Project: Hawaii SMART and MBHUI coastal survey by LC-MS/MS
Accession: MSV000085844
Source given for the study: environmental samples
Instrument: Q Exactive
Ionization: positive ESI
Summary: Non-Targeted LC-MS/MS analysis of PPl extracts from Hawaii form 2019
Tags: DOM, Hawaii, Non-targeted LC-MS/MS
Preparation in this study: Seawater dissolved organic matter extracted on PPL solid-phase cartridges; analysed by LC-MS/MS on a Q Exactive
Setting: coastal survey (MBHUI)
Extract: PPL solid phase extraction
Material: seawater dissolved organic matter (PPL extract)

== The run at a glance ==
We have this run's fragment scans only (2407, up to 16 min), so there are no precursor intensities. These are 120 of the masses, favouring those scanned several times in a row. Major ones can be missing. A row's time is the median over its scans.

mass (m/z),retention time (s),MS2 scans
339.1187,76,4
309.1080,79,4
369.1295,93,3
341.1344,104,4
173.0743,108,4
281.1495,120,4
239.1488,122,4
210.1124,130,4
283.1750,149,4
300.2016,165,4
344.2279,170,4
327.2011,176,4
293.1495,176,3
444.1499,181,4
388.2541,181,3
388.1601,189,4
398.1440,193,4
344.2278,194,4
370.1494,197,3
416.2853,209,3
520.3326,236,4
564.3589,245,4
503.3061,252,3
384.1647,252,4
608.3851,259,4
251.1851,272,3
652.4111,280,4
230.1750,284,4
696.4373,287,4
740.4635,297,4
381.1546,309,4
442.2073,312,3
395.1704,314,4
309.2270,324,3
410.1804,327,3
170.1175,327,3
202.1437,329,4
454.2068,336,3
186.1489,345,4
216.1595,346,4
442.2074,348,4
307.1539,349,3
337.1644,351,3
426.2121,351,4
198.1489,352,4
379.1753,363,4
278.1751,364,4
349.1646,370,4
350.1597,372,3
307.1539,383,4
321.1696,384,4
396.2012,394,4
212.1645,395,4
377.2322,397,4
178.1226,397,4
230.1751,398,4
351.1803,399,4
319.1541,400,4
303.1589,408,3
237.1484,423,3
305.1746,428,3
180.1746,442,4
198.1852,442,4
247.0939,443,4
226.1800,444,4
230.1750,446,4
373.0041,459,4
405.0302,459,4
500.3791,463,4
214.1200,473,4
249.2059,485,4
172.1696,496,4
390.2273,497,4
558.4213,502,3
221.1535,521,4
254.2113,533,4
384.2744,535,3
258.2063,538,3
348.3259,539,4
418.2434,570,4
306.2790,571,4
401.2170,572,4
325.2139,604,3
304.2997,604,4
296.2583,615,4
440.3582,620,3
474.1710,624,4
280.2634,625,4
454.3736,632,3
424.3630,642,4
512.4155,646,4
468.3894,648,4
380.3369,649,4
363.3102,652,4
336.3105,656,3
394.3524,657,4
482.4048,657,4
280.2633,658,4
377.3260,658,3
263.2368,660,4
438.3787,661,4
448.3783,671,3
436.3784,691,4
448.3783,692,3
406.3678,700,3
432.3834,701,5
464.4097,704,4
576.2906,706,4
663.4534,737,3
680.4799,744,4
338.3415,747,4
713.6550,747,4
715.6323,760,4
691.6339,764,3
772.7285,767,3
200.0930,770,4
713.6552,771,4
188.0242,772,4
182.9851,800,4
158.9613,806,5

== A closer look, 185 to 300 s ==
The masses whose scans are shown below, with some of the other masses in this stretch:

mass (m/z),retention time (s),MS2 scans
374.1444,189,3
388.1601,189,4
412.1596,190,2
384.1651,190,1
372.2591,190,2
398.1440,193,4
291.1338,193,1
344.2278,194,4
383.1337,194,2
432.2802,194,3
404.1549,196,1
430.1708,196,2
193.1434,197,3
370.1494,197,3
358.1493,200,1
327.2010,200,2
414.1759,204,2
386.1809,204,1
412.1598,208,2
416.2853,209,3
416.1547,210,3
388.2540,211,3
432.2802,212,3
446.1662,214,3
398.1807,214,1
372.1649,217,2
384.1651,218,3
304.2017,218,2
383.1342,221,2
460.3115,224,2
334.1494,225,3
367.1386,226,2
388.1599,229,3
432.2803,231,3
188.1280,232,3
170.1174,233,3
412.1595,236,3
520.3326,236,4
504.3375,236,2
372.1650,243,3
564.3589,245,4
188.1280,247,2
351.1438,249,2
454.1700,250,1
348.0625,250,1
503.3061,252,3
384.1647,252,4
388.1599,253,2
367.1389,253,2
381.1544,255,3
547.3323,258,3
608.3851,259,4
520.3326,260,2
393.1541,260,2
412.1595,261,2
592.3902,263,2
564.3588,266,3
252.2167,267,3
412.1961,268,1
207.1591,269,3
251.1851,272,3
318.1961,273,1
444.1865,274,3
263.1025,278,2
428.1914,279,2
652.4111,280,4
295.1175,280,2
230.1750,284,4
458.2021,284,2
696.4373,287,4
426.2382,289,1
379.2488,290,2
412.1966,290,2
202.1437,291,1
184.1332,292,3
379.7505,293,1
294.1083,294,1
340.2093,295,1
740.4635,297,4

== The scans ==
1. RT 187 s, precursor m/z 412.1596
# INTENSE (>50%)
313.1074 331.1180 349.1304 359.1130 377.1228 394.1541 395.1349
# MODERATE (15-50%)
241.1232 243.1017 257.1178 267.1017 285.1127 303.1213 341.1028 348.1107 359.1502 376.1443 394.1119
The ion is C19H26NO9+. Estimated probability 1.00.
Peaks:
- 241.1232: C16H17O2+ (loss of C3H9NO7)
- 243.1017: C15H15O3+ (loss of C4H11NO6)
- 257.1178: C16H17O3+ (loss of C3H9NO6)
- 267.1017: C17H15O3+
- 285.1127: C17H17O4+
- 313.1074: C18H17O5+
- 331.1180: C18H19O6+
- 341.1028: C19H17O6+
- 359.1130: C19H19O7+ (loss of 2 H2O + NH3)
- 395.1349: C19H23O9+ (loss of NH3)

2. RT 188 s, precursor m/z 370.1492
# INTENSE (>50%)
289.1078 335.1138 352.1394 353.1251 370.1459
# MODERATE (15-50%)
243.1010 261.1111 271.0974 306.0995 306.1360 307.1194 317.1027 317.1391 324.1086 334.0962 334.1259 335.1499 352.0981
Precursor loses NH3 to 353.1251, H2O to 352.1394, H2O + NH3 to 335.1138, C2H6O to 324.1086. Tentative formulas, best first: C17H24NO8+, score 0.92. If C17H24NO8+: fragments: 353.1251 C17H21O8+, 352.1394 C17H22NO7+, 335.1138 C17H19O7+, 324.1086 C15H18NO7+, 317.1027 C17H17O6+, 307.1194 C16H19O6+, 289.1078 C16H17O5+, 271.0974 C16H15O4+.

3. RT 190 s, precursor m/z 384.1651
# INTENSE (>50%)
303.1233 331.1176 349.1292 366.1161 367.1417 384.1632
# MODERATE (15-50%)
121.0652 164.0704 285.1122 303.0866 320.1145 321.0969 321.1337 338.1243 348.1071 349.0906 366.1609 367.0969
Precursor loses H2O + NH3 to 349.1292, C2H6O to 338.1243. Small ions: 121.0652 C8H9O+.

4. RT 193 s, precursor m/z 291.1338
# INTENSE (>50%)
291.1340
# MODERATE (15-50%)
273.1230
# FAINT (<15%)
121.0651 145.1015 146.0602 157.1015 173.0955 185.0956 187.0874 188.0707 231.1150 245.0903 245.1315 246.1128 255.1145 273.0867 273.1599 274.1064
The ion is C15H19N2O4+. Estimated probability 0.99.
Peaks:
- 121.0651: C8H9O+ (loss of C7H10N2O3)
- 145.1015: C11H13+ (loss of C4H6N2O4)
- 146.0602: C9H8NO+ (loss of C6H11NO3)
- 157.1015: C12H13+ (loss of C3H6N2O4)
- 187.0874: C11H11N2O+ (loss of C4H8O3)
- 188.0707: C11H10NO2+ (loss of C4H9NO2)
- 246.1128: C14H16NO3+ (loss of CH3NO)
- 255.1145: C15H15N2O2+ (loss of 2 H2O)
- 291.1340: C15H19N2O4+ precursor

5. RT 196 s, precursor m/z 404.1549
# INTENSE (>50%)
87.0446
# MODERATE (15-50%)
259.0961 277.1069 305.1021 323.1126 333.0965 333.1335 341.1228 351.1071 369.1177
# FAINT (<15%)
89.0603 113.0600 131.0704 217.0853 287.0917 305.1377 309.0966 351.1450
Ion C17H26NO10+, likely [M+NH4]+ of C17H22O10; structure open. Estimated probability 0.99.
Peaks:
- 87.0446: C4H7O2+
- 89.0603: C4H9O2+
- 113.0600: C6H9O2+
- 131.0704: C6H11O3+
- 287.0917: C16H15O5+
- 305.1021: C16H17O6+
- 323.1126: C16H19O7+

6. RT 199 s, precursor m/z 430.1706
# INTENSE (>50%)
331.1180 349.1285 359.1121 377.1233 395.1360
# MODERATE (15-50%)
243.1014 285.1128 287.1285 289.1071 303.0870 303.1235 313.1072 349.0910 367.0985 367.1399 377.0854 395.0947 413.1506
Ion C19H28NO10+, likely [M+NH4]+ of C19H24O10; structure open. Estimated probability 0.98.
Peaks:
- 285.1128: C17H17O4+
- 287.1285: C17H19O4+
- 289.1071: C16H17O5+
- 303.0870: C16H15O6+
- 303.1235: C17H19O5+
- 313.1072: C18H17O5+
- 331.1180: C18H19O6+
- 349.1285: C18H21O7+
- 367.1399: C18H23O8+ (loss of CH5NO2)
- 377.1233: C19H21O8+ (loss of 2 H2O + NH3)
- 395.1360: C19H23O9+ (loss of H2O + NH3)

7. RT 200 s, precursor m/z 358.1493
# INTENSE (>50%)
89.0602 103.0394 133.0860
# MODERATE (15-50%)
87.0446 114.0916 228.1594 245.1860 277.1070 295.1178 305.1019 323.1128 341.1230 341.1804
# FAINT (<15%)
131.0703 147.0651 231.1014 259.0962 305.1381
The ion is C16H24NO8+. Estimated probability 1.00.
Peaks:
- 87.0446: C4H7O2+
- 89.0602: C4H9O2+
- 103.0394: C4H7O3+
- 131.0703: C6H11O3+
- 133.0860: C6H13O3+
- 147.0651: C6H11O4+
- 228.1594: C12H22NO3+ (loss of C4H2O5)
- 231.1014: C14H15O3+
- 277.1070: C15H17O5+
- 295.1178: C15H19O6+ (loss of CH5NO2)
- 305.1019: C16H17O6+ (loss of 2 H2O + NH3)
- 323.1128: C16H19O7+ (loss of H2O + NH3)

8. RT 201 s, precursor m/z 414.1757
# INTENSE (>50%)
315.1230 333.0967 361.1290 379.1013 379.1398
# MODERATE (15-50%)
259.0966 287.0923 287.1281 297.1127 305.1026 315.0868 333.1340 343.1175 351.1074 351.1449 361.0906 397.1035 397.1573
Ion C19H28NO9+, likely [M+NH4]+ of C19H24O9; structure open. Estimated probability 0.98.
Peaks:
- 287.0923: C16H15O5+
- 287.1281: C17H19O4+
- 297.1127: C18H17O4+
- 305.1026: C16H17O6+
- 315.0868: C17H15O6+
- 315.1230: C18H19O5+
- 333.1340: C18H21O6+
- 351.1449: C18H23O7+ (loss of CH5NO2)
- 361.1290: C19H21O7+ (loss of 2 H2O + NH3)
- 379.1398: C19H23O8+ (loss of H2O + NH3)

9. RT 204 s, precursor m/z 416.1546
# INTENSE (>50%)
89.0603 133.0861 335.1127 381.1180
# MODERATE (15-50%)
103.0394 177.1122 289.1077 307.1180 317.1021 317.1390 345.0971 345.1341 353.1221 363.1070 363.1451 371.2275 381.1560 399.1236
Ion C18H26NO10+, likely [M+NH4]+ of C18H22O10; structure open. Estimated probability 0.98.
Peaks:
- 89.0603: C4H9O2+
- 103.0394: C4H7O3+
- 133.0861: C6H13O3+
- 177.1122: C8H17O4+
- 289.1077: C16H17O5+
- 307.1180: C16H19O6+ (loss of C2H7NO4)
- 317.1021: C17H17O6+
- 335.1127: C17H19O7+
- 345.0971: C18H17O7+

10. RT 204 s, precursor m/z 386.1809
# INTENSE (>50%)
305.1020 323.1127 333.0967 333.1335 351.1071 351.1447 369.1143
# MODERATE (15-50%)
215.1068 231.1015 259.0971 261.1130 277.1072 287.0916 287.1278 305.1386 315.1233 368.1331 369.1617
Ion C18H28NO8+, likely [M+NH4]+ of C18H24O8; structure open. Estimated probability 0.99.
Peaks:
- 259.0971: C15H15O4+
- 261.1130: C15H17O4+
- 277.1072: C15H17O5+
- 287.0916: C16H15O5+
- 287.1278: C17H19O4+
- 305.1020: C16H17O6+
- 305.1386: C17H21O5+
- 315.1233: C18H19O5+
- 323.1127: C16H19O7+
- 333.1335: C18H21O6+ (loss of 2 H2O + NH3)
- 351.1447: C18H23O7+ (loss of H2O + NH3)

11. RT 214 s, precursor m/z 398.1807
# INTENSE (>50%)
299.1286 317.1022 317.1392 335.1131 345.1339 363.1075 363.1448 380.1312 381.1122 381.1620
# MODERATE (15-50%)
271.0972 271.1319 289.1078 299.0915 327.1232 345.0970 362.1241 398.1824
The ion is C19H28NO8+. Estimated probability 1.00.
Peaks:
- 271.0972: C16H15O4+
- 289.1078: C16H17O5+
- 299.0915: C17H15O5+
- 299.1286: C18H19O4+
- 317.1022: C17H17O6+
- 317.1392: C18H21O5+
- 327.1232: C19H19O5+
- 335.1131: C17H19O7+
- 345.1339: C19H21O6+ (loss of 2 H2O + NH3)
- 363.1448: C19H23O7+ (loss of H2O + NH3)
- 398.1824: C19H28NO8+ precursor

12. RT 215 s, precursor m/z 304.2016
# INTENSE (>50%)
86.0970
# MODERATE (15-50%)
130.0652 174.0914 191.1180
Ion C17H26N3O2+, likely [M+H]+ of C17H25N3O2; structure open. Estimated probability 0.94. Likely class: Carboxylic acids and derivatives.
Peaks:
- 86.0970: C5H12N+
- 130.0652: C9H8N+ (loss of C8H18N2O2)
- 174.0914: C11H12NO+ (loss of C6H14N2O)
- 191.1180: C11H15N2O+ (loss of C6H11NO)

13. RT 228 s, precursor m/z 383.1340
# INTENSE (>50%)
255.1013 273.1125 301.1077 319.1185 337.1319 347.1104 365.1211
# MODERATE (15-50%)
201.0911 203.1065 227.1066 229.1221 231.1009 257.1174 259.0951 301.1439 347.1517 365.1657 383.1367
Ion C18H23O9+, likely [M+H]+ of C18H22O9; structure open. Estimated probability 0.93.
Peaks:
- 201.0911: C13H13O2+ (loss of C5H10O7)
- 203.1065: C13H15O2+ (loss of C5H8O7)
- 227.1066: C15H15O2+ (loss of C3H8O7)
- 229.1221: C15H17O2+ (loss of C3H6O7)
- 257.1174: C16H17O3+ (loss of C2H6O6)
- 273.1125: C16H17O4+ (loss of C2H6O5)
- 301.1077: C17H17O5+
- 319.1185: C17H19O6+ (loss of CH2O2 + H2O)
- 383.1367: C18H23O9+ precursor

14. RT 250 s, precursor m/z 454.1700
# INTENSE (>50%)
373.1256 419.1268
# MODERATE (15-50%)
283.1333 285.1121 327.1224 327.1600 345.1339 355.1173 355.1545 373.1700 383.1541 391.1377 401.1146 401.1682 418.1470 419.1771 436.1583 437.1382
Unknown.

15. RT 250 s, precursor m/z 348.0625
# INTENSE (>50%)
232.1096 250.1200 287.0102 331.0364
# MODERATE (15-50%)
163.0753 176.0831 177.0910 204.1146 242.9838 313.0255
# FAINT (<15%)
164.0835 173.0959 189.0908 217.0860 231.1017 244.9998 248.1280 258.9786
Precursor loses NH3 to 331.0364, H2O + NH3 to 313.0255.

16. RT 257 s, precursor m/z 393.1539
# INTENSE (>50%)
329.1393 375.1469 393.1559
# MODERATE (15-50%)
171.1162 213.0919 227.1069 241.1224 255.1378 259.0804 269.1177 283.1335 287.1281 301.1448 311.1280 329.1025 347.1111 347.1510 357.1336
Ion C20H25O8+, likely [M+H]+ of C20H24O8; structure open. Estimated probability 0.89.
Peaks:
- 213.0919: C14H13O2+ (loss of C6H12O6)
- 227.1069: C15H15O2+ (loss of C5H10O6)
- 241.1224: C16H17O2+ (loss of C4H8O6)
- 255.1378: C17H19O2+ (loss of C3H6O6)
- 269.1177: C17H17O3+ (loss of C3H8O5)
- 283.1335: C18H19O3+ (loss of C2H6O5)
- 287.1281: C17H19O4+ (loss of C3H6O4)
- 301.1448: C18H21O4+ (loss of C2H4O4)
- 311.1280: C19H19O4+
- 329.1025: C18H17O6+
- 329.1393: C19H21O5+ (loss of CH2O2 + H2O)
- 347.1510: C19H23O6+ (loss of CH2O2)
- 357.1336: C20H21O6+ (loss of 2 H2O)
- 393.1559: C20H25O8+ precursor

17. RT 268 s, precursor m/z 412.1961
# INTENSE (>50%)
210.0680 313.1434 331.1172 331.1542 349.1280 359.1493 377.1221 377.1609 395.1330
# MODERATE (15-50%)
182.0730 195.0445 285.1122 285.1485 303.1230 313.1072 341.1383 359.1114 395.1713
Ion C20H30NO8+, likely [M+NH4]+ of C20H26O8; structure open. Estimated probability 0.98.
Peaks:
- 182.0730: C13H10O+•
- 195.0445: C13H7O2+
- 210.0680: C14H10O2+•
- 285.1122: C17H17O4+
- 285.1485: C18H21O3+
- 303.1230: C17H19O5+
- 313.1072: C18H17O5+
- 331.1542: C19H23O5+
- 359.1493: C20H23O6+ (loss of 2 H2O + NH3)
- 377.1609: C20H25O7+ (loss of H2O + NH3)
- 395.1713: C20H27O8+ (loss of NH3)

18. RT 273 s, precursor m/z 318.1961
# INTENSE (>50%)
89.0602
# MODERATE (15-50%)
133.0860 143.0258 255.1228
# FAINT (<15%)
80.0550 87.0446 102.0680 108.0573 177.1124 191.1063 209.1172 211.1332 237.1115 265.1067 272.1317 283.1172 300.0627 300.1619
Small ions: 89.0602 C4H9O2+, 87.0446 C4H7O2+. Commonly read as 89.0602 (polyethylene glycol unit), though other structures fit.

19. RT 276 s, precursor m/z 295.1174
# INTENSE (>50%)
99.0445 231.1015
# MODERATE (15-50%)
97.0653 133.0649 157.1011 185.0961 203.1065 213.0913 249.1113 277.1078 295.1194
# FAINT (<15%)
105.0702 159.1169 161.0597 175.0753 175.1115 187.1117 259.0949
Ion C15H19O6+, likely [M+H]+ of C15H18O6; structure open. Estimated probability 0.85.
Peaks:
- 97.0653: C6H9O+ (loss of C9H10O5)
- 99.0445: C5H7O2+ (loss of C10H12O4)
- 105.0702: C8H9+ (loss of C7H10O6)
- 133.0649: C9H9O+ (loss of C6H10O5)
- 157.1011: C12H13+ (loss of C3H6O6)
- 159.1169: C12H15+ (loss of C3H4O6)
- 161.0597: C10H9O2+ (loss of C5H10O4)
- 175.0753: C11H11O2+ (loss of C4H8O4)
- 175.1115: C12H15O+ (loss of C3H4O5)
- 185.0961: C13H13O+ (loss of C2H6O5)
- 187.1117: C13H15O+ (loss of C2H4O5)
- 203.1065: C13H15O2+ (loss of C2H4O4)
- 213.0913: C14H13O2+
- 231.1015: C14H15O3+ (loss of CH2O2 + H2O)
- 277.1078: C15H17O5+ (loss of H2O)
- 295.1194: C15H19O6+ precursor

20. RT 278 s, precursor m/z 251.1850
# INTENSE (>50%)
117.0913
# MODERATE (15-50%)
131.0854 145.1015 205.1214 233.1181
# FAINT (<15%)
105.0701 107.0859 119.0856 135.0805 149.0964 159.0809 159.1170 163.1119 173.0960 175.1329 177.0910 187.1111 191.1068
Ion C12H27O5+, likely [M+H]+ of C12H26O5; structure open. Estimated probability 0.98. Likely class: Organooxygen compounds.
Peaks:
- 105.0701: C8H9+
- 107.0859: C8H11+
- 117.0913: C6H13O2+ (loss of C6H14O3)
- 119.0856: C9H11+
- 131.0854: C10H11+
- 135.0805: C9H11O+
- 149.0964: C10H13O+
- 163.1119: C11H15O+
- 175.1329: C9H19O3+ (loss of C3H8O2)

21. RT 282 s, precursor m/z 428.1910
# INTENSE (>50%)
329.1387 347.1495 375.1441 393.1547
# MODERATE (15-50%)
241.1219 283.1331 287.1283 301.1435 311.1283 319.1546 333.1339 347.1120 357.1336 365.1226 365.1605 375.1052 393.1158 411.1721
Ion C20H30NO9+, likely [M+NH4]+ of C20H26O9; structure open. Estimated probability 0.98.
Peaks:
- 283.1331: C18H19O3+
- 287.1283: C17H19O4+
- 301.1435: C18H21O4+
- 311.1283: C19H19O4+
- 319.1546: C18H23O5+ (loss of C2H7NO4)
- 329.1387: C19H21O5+
- 333.1339: C18H21O6+
- 347.1495: C19H23O6+
- 357.1336: C20H21O6+
- 365.1605: C19H25O7+ (loss of CH5NO2)
- 375.1441: C20H23O7+ (loss of 2 H2O + NH3)
- 393.1547: C20H25O8+ (loss of H2O + NH3)

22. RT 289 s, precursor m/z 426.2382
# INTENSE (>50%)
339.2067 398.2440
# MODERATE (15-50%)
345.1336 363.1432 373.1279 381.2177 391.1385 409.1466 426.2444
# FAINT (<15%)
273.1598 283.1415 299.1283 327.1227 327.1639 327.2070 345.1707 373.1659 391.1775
Precursor loses CO to 398.2440, CH3NO to 381.2177.

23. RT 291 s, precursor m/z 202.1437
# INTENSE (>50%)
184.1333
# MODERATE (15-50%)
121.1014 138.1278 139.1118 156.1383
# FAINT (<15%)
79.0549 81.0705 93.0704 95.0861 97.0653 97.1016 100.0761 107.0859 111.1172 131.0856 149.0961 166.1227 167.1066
Tentatively 10-amino-10-oxodecanoic acid, NC(=O)CCCCCCCCC(=O)O (C10H19NO3, [M+H]+). Estimated probability 0.62.
Peaks:
- 79.0549: C6H7+
- 81.0705: C6H9+ (loss of C4H11NO3)
- 93.0704: C7H9+
- 95.0861: C7H11+ (loss of C3H9NO3)
- 97.0653: C6H9O+ (loss of C4H11NO2)
- 97.1016: C7H13+ (loss of C3H7NO3)
- 100.0761: C5H10NO+ (loss of C5H10O2)
- 107.0859: C8H11+
- 111.1172: C8H15+ (loss of C2H5NO3)
- 121.1014: C9H13+
- 131.0856: C10H11+
- 138.1278: C9H16N+ (loss of CH2O2 + H2O)
- 139.1118: C9H15O+ (loss of CH5NO2)
- 149.0961: C10H13O+ (loss of 2 H2O + NH3)
- 156.1383: C9H18NO+ (loss of CH2O2)
- 166.1227: C10H16NO+ (loss of 2 H2O)
- 167.1066: C10H15O2+ (loss of H2O + NH3)
- 184.1333: C10H18NO2+ (loss of H2O)
Candidates for C10H19NO3 [M+H]+, with the chance of each:
- 10-amino-10-oxodecanoic acid, NC(=O)CCCCCCCCC(=O)O 0.62
- 8-amino-3,6-dimethyl-8-oxooctanoic acid, CC(CCC(C)CC(=O)O)CC(N)=O 0.08
- other 0.30

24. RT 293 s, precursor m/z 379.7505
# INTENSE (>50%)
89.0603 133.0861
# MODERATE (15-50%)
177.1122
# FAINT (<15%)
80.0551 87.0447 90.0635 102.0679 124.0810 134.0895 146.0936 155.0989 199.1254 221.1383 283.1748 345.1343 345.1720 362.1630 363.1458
Small ions: 133.0861 C6H13O3+, 89.0603 C4H9O2+, 87.0447 C4H7O2+. Commonly read as 133.0861 (polyethylene glycol unit), 89.0603 (polyethylene glycol unit), though other structures fit.

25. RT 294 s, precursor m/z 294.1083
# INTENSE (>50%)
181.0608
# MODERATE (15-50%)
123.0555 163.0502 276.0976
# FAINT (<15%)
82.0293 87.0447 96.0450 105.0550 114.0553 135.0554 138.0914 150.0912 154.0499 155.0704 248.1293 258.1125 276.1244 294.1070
The ion is C13H16N3O5+. Estimated probability 0.97.
Peaks:
- 87.0447: C4H7O2+
- 123.0555: C6H7N2O+ (loss of C7H9NO4)
- 135.0554: C7H7N2O+ (loss of C6H9NO4)
- 154.0499: C7H8NO3+ (loss of C6H8N2O2)
- 163.0502: C8H7N2O2+ (loss of C5H9NO3)
- 181.0608: C8H9N2O3+ (loss of C5H7NO2)
- 294.1070: C13H16N3O5+ precursor

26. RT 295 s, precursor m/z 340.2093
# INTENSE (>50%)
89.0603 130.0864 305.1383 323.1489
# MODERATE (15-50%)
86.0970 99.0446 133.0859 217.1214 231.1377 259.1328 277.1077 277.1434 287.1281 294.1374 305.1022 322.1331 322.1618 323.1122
Small ions: 133.0859 C6H13O3+, 130.0864 C6H12NO2+, 99.0446 C5H7O2+, 89.0603 C4H9O2+, 86.0970 C5H12N+. Commonly read as 133.0859 (polyethylene glycol unit), 89.0603 (polyethylene glycol unit), 86.0970 (leucine or isoleucine immonium), though other structures fit.

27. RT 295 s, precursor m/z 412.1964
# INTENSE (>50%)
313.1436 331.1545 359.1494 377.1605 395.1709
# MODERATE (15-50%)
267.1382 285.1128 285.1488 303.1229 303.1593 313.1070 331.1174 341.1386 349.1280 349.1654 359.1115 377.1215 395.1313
Ion C20H30NO8+, likely [M+NH4]+ of C20H26O8; structure open. Estimated probability 0.94.
Peaks:
- 267.1382: C18H19O2+
- 285.1128: C17H17O4+
- 285.1488: C18H21O3+
- 303.1229: C17H19O5+
- 303.1593: C18H23O4+ (loss of C2H7NO4)
- 313.1070: C18H17O5+
- 313.1436: C19H21O4+
- 331.1545: C19H23O5+
- 341.1386: C20H21O5+
- 349.1654: C19H25O6+ (loss of CH5NO2)
- 359.1494: C20H23O6+ (loss of 2 H2O + NH3)
- 377.1605: C20H25O7+ (loss of H2O + NH3)
- 395.1709: C20H27O8+ (loss of NH3)

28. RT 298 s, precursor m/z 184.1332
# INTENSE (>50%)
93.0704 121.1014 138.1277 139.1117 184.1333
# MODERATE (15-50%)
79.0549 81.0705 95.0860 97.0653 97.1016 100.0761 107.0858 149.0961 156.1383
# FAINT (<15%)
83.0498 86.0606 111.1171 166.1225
Appears at about the same time as scan 23, and the two masses fit one molecule, C10H19NO3, as [M+H]+ there and [M+H-H2O]+ here. The ion is then C10H18NO2+.
Peaks:
- 79.0549: C6H7+ (loss of C4H11NO2)
- 81.0705: C6H9+ (loss of C4H9NO2)
- 83.0498: C5H7O+ (loss of C5H11NO)
- 93.0704: C7H9+ (loss of C3H9NO2)
- 95.0860: C7H11+ (loss of C3H7NO2)
- 97.0653: C6H9O+ (loss of C4H9NO)
- 97.1016: C7H13+ (loss of C3H5NO2)
- 107.0858: C8H11+ (loss of C2H7NO2)
- 111.1171: C8H15+ (loss of C2H3NO2)
- 121.1014: C9H13+ (loss of CH5NO2)
- 138.1277: C9H16N+ (loss of CH2O2)
- 139.1117: C9H15O+ (loss of CH3NO)
- 149.0961: C10H13O+ (loss of H2O + NH3)
- 156.1383: C9H18NO+ (loss of CO)
- 166.1225: C10H16NO+ (loss of H2O)
- 184.1333: C10H18NO2+ precursor

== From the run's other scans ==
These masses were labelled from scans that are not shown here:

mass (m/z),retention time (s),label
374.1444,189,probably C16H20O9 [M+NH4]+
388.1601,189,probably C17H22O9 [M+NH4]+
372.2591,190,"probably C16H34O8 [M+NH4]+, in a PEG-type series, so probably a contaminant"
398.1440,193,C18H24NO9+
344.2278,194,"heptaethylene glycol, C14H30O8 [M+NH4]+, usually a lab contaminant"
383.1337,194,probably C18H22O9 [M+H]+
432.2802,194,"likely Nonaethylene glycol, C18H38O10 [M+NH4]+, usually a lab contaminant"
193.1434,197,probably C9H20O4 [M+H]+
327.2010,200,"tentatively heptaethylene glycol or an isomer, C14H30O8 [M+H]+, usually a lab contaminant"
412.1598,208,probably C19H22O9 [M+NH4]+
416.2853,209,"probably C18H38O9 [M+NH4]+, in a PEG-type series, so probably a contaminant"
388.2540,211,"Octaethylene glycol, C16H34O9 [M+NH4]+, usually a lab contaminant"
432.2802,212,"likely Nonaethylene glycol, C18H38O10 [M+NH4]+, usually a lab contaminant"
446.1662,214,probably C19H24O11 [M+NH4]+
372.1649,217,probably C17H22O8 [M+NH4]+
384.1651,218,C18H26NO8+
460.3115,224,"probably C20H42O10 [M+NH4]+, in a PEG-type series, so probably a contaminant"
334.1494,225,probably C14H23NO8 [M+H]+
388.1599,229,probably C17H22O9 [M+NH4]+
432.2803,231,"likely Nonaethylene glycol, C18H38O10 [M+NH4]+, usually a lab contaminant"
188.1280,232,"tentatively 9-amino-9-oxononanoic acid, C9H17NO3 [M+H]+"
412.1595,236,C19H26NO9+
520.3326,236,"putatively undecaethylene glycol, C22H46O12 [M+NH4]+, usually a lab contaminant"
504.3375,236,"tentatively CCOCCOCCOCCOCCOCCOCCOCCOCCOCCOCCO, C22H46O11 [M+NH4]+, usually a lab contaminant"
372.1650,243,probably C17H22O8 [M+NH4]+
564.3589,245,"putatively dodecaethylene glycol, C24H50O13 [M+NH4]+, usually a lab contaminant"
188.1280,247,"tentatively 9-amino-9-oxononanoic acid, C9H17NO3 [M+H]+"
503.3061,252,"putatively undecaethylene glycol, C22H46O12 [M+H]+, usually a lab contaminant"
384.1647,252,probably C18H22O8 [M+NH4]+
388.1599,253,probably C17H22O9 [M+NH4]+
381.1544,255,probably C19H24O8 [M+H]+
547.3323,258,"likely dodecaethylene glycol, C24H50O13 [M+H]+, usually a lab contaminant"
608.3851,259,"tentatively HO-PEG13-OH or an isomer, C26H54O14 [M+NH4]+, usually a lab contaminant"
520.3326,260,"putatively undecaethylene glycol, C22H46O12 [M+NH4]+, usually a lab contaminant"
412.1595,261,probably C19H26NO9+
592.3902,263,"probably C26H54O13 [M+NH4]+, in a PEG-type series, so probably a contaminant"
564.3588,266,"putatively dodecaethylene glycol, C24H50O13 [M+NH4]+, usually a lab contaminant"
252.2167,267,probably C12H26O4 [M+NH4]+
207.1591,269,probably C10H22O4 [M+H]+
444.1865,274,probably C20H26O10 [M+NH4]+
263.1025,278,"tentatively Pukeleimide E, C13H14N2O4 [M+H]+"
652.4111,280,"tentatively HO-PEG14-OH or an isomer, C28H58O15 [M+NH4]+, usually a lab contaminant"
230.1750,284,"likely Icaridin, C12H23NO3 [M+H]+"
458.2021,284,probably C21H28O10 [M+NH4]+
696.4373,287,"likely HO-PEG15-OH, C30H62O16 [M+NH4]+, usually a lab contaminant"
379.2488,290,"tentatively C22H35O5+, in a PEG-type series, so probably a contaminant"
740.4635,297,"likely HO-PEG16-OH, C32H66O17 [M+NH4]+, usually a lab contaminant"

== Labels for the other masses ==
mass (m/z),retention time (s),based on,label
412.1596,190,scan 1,C19H26NO9+
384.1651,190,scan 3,unlabelled
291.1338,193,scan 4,C15H19N2O4+
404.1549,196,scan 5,probably C17H22O10 [M+NH4]+
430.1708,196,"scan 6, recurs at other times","probably C19H24O10 [M+NH4]+ (perhaps background, or a peak's tail)"
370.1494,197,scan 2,unlabelled
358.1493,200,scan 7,C16H24NO8+
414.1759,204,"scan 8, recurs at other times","probably C19H24O9 [M+NH4]+ (perhaps background, or a peak's tail)"
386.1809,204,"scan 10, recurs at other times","probably C18H24O8 [M+NH4]+ (perhaps background, or a peak's tail)"
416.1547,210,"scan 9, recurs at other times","probably C18H22O10 [M+NH4]+ (perhaps background, or a peak's tail)"
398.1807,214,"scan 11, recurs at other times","C19H28NO8+ (perhaps background, or a peak's tail)"
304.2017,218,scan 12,probably C17H25N3O2 [M+H]+
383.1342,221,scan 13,probably C18H22O9 [M+H]+
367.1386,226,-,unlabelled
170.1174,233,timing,probably [M+H-H2O]+ of the molecule that gives 188.1280 (tentatively 9-amino-9-oxononanoic acid)
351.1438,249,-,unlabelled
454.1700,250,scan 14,unlabelled
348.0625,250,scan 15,unlabelled
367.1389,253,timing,probably [M+H]+ of the molecule that gives 384.1647 (C18H22O8)
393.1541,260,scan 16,probably C20H24O8 [M+H]+
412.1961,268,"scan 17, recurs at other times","probably C20H26O8 [M+NH4]+ (perhaps background, or a peak's tail)"
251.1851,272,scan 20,probably C12H26O5 [M+H]+
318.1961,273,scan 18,unlabelled
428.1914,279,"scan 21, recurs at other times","probably C20H26O9 [M+NH4]+ (perhaps background, or a peak's tail)"
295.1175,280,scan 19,probably C15H18O6 [M+H]+
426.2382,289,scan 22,unlabelled
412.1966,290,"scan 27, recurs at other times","probably C20H26O8 [M+NH4]+ (perhaps background, or a peak's tail)"
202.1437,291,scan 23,"tentatively 10-amino-10-oxodecanoic acid, C10H19NO3 [M+H]+"
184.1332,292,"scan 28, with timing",probably [M+H-H2O]+ of the molecule that gives 202.1437 (tentatively 10-amino-10-oxodecanoic acid)
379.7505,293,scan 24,unlabelled
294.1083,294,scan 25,C13H16N3O5+
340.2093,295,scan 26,unlabelled

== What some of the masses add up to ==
- At 232 s, 2 masses probably come from one molecule, tentatively 9-amino-9-oxononanoic acid (C9H17NO3): 188.1280 [M+H]+ and 170.1174 [M+H-H2O]+.
- At 252 s, 2 masses probably come from one molecule, C18H22O8: 384.1647 [M+NH4]+ and 367.1389 [M+H]+.
- At 291 s, 2 masses probably come from one molecule, tentatively 10-amino-10-oxodecanoic acid (C10H19NO3): 202.1437 [M+H]+ and 184.1332 [M+H-H2O]+.